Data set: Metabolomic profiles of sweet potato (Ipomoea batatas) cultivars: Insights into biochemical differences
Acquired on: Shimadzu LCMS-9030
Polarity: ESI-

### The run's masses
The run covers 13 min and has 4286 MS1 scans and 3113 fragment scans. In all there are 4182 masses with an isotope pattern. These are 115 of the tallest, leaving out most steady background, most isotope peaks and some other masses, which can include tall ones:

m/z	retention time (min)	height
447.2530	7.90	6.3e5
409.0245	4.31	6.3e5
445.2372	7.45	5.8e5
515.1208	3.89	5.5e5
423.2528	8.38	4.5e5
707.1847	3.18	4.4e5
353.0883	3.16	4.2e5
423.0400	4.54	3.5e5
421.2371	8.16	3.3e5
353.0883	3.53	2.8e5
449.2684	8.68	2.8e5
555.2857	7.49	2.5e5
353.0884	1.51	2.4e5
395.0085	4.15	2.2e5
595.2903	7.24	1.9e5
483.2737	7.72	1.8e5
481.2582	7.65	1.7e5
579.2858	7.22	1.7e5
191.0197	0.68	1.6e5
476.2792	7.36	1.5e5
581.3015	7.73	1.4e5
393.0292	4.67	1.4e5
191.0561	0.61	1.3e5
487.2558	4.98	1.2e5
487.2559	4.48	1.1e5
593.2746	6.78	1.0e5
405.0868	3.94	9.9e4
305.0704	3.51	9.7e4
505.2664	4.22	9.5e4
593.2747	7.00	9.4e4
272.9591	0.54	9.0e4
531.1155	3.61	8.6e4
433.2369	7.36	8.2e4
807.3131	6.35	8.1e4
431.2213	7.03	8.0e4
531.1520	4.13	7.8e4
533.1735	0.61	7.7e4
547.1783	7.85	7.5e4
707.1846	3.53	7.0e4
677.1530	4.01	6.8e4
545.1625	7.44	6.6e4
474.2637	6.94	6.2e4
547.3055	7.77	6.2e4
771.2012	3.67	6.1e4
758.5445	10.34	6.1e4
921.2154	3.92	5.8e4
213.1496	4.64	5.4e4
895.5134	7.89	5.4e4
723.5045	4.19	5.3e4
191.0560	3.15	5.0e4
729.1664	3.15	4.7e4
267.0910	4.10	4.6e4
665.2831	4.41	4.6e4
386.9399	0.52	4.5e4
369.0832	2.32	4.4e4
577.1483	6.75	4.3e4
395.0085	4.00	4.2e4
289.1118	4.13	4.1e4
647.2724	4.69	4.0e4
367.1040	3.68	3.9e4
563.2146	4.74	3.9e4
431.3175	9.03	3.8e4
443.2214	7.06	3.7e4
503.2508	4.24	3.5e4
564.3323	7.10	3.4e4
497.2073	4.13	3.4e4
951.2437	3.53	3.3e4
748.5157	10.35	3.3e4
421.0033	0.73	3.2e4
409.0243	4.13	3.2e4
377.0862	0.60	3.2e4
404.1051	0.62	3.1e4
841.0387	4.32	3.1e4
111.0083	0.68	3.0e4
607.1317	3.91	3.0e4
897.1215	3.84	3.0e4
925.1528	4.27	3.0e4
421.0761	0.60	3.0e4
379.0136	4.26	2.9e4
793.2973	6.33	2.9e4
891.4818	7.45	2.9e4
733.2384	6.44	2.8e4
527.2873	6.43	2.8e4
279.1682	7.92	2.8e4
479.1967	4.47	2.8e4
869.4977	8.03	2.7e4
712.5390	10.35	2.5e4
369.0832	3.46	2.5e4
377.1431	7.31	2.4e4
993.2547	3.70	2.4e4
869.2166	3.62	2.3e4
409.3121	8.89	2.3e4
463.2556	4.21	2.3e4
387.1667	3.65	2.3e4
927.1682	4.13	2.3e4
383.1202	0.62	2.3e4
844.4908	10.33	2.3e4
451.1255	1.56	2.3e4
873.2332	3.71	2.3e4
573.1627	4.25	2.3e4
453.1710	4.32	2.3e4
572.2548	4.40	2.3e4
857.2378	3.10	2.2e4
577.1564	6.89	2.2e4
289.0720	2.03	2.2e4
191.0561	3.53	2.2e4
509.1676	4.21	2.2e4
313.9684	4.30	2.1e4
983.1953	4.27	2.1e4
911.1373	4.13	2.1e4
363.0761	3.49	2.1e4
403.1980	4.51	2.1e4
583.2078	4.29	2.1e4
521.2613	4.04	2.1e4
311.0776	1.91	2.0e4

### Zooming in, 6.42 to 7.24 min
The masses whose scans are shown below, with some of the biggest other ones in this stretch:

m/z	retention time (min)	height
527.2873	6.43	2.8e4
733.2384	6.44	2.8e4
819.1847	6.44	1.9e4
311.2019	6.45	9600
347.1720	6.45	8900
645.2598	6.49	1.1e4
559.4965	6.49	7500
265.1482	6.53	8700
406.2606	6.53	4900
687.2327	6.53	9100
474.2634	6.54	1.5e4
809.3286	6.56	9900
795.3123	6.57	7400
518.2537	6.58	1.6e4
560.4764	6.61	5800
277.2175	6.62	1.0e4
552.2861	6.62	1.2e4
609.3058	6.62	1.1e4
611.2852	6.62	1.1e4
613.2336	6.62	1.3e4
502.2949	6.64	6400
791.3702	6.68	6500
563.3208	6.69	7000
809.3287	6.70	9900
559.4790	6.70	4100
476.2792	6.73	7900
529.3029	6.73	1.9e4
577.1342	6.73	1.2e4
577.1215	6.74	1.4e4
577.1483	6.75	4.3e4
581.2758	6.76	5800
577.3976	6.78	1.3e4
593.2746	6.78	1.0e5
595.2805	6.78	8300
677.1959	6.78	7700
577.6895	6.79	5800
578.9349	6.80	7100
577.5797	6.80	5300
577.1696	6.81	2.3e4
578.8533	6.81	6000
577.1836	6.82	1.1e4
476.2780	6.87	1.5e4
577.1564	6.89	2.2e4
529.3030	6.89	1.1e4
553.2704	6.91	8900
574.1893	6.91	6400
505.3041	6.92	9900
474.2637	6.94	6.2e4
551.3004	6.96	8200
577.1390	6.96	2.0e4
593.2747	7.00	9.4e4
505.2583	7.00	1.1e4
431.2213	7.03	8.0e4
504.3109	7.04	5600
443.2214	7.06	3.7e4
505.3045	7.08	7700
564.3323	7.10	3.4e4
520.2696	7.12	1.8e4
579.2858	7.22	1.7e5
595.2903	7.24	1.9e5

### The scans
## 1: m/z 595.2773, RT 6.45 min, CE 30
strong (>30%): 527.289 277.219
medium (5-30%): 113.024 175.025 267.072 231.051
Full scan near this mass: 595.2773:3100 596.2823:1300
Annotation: Fragments with one fitting formula: 113.024 C5H5O3-. Candidate ion formulas, none certain: C27H47O12S-, score 0.18. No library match.

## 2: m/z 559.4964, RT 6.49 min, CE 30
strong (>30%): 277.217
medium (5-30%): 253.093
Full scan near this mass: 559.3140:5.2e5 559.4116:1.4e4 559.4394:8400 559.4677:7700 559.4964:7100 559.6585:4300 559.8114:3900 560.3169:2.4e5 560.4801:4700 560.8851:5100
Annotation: Reads as multiply charged ion. This ion alone may not settle the call. The spectrum may be mixed.

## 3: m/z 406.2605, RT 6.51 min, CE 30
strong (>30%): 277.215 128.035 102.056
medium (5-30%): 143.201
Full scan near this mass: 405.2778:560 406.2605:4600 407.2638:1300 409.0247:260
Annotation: The ion is C23H36NO5-. Likely class: Carboxylic acids and derivatives.
Peak assignments: 102.056 C4H8NO2-; 128.035 C5H6NO3-; 277.215 C18H29O2-

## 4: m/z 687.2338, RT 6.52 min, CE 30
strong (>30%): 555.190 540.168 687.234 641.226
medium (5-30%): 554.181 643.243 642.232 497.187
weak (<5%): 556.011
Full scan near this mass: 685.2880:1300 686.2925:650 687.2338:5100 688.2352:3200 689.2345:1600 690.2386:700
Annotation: Mass differences fit CO2 to 643.243, CH2O2 to 641.226, C5H8O4 to 555.190. Formula: undetermined. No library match.

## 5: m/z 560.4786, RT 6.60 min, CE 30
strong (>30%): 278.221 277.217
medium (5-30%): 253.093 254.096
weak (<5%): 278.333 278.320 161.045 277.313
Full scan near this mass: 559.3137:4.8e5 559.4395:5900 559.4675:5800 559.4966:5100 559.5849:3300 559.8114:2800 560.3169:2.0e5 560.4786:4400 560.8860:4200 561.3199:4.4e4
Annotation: Reads as multiply charged ion. This ion alone may not settle the call. The spectrum may be mixed.

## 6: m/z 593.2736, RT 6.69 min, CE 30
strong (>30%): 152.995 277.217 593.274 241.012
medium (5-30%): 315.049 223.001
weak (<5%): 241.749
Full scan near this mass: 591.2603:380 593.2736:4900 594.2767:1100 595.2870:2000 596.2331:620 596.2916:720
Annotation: [M-H]- of LPI 18:3, C27H47O12P (rule-based lipid annotation).
Peak assignments: 152.995 C3H6O5P-; 223.001 C6H8O7P-; 241.012 C6H10O8P-; 277.217 C18H29O2-; 593.274 precursor

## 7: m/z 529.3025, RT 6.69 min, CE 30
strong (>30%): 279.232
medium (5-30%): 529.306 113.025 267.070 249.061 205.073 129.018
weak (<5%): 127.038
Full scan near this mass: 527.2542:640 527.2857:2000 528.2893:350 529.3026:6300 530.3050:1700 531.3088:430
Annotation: C27H45O10-; most likely C27H46O10 as [M-H]-. No structure assigned.
Candidates for C27H46O10 [M-H]-, with the chance of each: CCCCCC=CCC=CCCCCCCCC(=O)OCC(O)COC1OC(C(=O)O)C(O)C(O)C1O: 0.16; other: 0.84
Peak assignments: 113.025 C5H5O3-; 129.018 C5H5O4-; 205.073 C8H13O6-; 249.061 C9H13O8-; 279.232 C18H31O2-; 529.306 precursor

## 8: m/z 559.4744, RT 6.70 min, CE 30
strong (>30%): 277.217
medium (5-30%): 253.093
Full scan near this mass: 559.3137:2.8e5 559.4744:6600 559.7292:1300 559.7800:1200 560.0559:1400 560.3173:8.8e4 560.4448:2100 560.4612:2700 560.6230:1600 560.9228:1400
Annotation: [M-H]- of C36H64O4; a weak lead is CCC=CCC=CCC=CCCCCCCCC(=O)OC(CCCCCCCC)CCCCCCCCC(=O)O or something close to it. Likely class: Fatty Acyls. The spectrum may be mixed.
Peak assignments: 277.217 C18H29O2-

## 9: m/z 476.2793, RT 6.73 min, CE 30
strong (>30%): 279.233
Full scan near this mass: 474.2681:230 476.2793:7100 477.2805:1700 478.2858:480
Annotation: C23H43NO7P-; most likely C23H44NO7P as [M-H]-. No structure assigned. Likely class: Glycerophospholipids. A better scan would help confirm this.
Peak assignments: 279.233 C18H31O2-

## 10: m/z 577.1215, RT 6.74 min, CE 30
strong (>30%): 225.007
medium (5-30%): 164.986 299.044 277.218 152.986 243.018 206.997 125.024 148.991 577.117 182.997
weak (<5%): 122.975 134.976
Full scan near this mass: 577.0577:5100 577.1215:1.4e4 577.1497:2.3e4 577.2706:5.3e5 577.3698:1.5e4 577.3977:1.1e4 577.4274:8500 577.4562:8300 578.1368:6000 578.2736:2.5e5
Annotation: Candidate ion formulas, none certain: C23H29O15S-, score 0.41. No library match. The spectrum may be mixed.

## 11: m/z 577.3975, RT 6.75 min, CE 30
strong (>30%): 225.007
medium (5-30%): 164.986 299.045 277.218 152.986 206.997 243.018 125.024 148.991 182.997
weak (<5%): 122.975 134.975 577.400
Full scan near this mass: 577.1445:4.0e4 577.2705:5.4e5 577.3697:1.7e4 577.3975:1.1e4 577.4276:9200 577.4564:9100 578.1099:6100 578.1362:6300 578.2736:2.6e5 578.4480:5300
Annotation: Reads as multiply charged ion. This ion alone may not settle the call. The spectrum may be mixed.

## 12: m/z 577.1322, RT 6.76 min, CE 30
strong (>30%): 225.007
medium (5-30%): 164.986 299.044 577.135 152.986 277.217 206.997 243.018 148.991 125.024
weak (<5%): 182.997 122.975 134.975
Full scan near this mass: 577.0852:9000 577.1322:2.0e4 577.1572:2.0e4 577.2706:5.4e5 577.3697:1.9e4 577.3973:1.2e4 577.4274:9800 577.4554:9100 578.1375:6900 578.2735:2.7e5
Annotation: Candidate ion formulas, none certain: C26H29N2O9S2-, score 0.09. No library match. The spectrum may be mixed.

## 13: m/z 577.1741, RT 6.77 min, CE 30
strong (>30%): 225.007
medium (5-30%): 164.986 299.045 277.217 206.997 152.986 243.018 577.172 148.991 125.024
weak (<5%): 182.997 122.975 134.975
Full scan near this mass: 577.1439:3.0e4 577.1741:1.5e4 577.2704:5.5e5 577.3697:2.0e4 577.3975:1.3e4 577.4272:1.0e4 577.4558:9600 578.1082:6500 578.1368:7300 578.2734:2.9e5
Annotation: Candidate ion formulas, none certain: C28H33O11S-, score 0.22. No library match. The spectrum may be mixed.

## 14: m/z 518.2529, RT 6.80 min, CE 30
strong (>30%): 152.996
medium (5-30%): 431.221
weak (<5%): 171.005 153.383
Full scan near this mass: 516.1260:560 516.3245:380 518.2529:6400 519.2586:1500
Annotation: Lipid LPS 18:3 (C24H42NO9P, [M-H]-); chains and positions are not fixed.
Peak assignments: 152.996 C3H6O5P-; 431.221 C21H36O7P-

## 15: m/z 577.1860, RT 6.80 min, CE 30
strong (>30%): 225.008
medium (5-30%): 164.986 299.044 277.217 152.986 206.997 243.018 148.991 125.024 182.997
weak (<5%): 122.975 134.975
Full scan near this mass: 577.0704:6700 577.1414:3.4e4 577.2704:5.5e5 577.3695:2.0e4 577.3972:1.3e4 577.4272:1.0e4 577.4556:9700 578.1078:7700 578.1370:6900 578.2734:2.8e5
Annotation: Candidate ion formulas, none certain: C27H33N2O10S-, score 0.09. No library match. The spectrum may be mixed.

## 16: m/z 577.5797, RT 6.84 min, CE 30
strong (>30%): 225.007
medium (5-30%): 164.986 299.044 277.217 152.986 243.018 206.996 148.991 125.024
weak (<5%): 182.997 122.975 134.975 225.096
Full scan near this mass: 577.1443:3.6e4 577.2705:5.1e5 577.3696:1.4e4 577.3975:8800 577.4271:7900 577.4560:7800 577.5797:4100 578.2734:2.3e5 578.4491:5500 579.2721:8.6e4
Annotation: Reads as multiply charged ion. This ion alone may not settle the call. The spectrum may be mixed.

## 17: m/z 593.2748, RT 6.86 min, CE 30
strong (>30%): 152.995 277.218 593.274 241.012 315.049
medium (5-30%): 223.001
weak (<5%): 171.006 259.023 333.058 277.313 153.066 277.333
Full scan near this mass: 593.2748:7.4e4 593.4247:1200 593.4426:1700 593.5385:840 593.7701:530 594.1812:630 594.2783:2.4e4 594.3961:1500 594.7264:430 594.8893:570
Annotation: Lipid: LPI 18:3 (C27H47O12P, [M-H]-).
Peak assignments: 152.995 C3H6O5P-; 171.006 C3H8O6P-; 223.001 C6H8O7P-; 241.012 C6H10O8P-; 259.023 C6H12O9P-; 277.218 C18H29O2-; 593.274 precursor

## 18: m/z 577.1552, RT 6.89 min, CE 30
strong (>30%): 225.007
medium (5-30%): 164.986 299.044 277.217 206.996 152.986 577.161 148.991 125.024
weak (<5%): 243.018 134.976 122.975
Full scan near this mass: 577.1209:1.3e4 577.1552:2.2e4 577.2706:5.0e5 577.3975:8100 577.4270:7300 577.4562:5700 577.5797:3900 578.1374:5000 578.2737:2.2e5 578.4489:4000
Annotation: Candidate ion formulas, none certain: C31H29O9S-, score 0.53. Top candidate: [M-H]- of C31H30O9S. Assuming C31H29O9S-: fragments: 299.044 C9H15O9S-, 243.018 C6H11O8S-, 225.007 C6H9O7S-, 206.996 C6H7O6S-, 164.986 C4H5O5S-, 152.986 C3H5O5S-, 148.991 C4H5O4S-, 125.024 C6H5O3-. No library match. The spectrum may be mixed.

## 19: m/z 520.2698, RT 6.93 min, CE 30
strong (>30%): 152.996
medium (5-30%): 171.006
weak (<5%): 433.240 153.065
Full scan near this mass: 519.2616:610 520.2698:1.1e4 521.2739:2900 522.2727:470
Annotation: The ion is C24H43NO9P-. Likely class: Glycerophospholipids.
Peak assignments: 152.996 C3H6O5P-; 171.006 C3H8O6P-

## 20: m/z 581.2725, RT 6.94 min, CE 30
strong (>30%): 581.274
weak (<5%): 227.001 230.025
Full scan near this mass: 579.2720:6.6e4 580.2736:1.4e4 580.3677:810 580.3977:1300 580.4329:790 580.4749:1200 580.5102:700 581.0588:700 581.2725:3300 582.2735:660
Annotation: Best ion formula, uncertain: C26H46O12P-. A better scan would help confirm this. The spectrum may be mixed.

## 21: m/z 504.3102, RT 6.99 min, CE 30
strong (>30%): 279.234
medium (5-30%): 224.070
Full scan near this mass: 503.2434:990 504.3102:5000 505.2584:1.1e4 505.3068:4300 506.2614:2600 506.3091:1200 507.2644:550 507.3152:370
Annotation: C25H47NO7P-; most likely C25H48NO7P as [M-H]-. No structure assigned. Likely class: Glycerophospholipids.
Candidates for C25H48NO7P [M-H]-, with the chance of each: CCCCCC=CCC=CCCCCCCCC(=O)OC(CO)COP(=O)(O)OCCN(C)C: 0.15; CCCCCC=CCC=CCCCCCCCC(=O)OCC(O)COP(=O)(O)OCCN(C)C (in silico): 0.14; other: 0.71
Peak assignments: 224.070 C7H15NO5P-; 279.234 C18H31O2-

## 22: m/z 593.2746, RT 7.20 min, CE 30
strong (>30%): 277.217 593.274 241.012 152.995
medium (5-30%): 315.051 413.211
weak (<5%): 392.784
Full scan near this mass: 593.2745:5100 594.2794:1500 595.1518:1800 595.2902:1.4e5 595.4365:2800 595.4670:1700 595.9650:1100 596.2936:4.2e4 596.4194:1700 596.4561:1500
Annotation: lysophosphatidylinositol; LPI 18:3; C27H47O12P; [M-H]-.
Peak assignments: 152.995 C3H6O5P-; 241.012 C6H10O8P-; 277.217 C18H29O2-; 315.051 C16H11O7-; 413.211 C21H34O6P-; 593.274 precursor

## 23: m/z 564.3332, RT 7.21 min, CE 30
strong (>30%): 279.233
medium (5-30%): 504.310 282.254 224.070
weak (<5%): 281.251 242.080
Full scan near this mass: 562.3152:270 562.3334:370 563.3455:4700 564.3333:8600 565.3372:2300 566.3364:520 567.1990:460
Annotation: Lipid: LPC 18:2 (C26H50NO7P, [M+HCOO]-).
Peak assignments: 224.070 C7H15NO5P-; 279.233 C18H31O2-; 504.310 C25H47NO7P-

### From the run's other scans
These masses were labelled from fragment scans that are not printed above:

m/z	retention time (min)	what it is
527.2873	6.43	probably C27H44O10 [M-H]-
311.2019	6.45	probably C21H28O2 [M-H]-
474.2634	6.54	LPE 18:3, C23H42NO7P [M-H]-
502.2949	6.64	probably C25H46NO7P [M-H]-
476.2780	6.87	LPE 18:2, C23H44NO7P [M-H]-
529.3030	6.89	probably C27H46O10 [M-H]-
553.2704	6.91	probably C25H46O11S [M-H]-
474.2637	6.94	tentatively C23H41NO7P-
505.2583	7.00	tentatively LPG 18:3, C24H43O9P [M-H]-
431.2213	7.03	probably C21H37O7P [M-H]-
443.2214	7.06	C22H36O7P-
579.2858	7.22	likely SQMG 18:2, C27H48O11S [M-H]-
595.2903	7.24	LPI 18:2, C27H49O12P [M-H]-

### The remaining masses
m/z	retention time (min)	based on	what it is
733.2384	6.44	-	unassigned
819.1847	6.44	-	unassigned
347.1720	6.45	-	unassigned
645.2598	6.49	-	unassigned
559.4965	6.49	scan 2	probably a multiply charged ion
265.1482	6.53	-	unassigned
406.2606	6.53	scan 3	C23H36NO5-
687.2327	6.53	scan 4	unassigned
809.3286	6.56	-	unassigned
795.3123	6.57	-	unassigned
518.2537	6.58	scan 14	LPS 18:3, C24H42NO9P [M-H]-
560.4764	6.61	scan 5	probably a multiply charged ion
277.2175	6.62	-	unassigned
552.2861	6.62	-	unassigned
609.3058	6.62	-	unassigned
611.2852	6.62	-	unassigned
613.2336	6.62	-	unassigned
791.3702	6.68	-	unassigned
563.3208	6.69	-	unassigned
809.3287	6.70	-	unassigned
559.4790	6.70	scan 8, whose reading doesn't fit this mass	unassigned
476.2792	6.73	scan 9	probably C23H44NO7P [M-H]-
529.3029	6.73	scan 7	probably C27H46O10 [M-H]-
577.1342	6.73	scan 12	unassigned
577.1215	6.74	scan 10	unassigned
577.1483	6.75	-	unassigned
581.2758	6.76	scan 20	tentatively C26H46O12P- (the spectrum may be mixed)
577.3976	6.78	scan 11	probably a multiply charged ion
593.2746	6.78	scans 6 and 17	LPI 18:3, C27H47O12P [M-H]-
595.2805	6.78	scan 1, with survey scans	probably an isotope peak of 593.2746
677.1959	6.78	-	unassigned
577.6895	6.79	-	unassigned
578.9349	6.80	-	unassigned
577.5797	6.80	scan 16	probably a multiply charged ion
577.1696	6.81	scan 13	unassigned
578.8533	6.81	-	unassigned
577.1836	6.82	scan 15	unassigned
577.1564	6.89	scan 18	unassigned
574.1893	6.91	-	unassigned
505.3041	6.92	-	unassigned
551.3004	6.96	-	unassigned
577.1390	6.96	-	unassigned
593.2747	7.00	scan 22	LPI 18:3, C27H47O12P [M-H]-
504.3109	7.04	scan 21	probably C25H48NO7P [M-H]-
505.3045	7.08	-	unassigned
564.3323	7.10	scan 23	LPC 18:2, C26H50NO7P [M+HCOO]-
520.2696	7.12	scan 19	C24H43NO9P-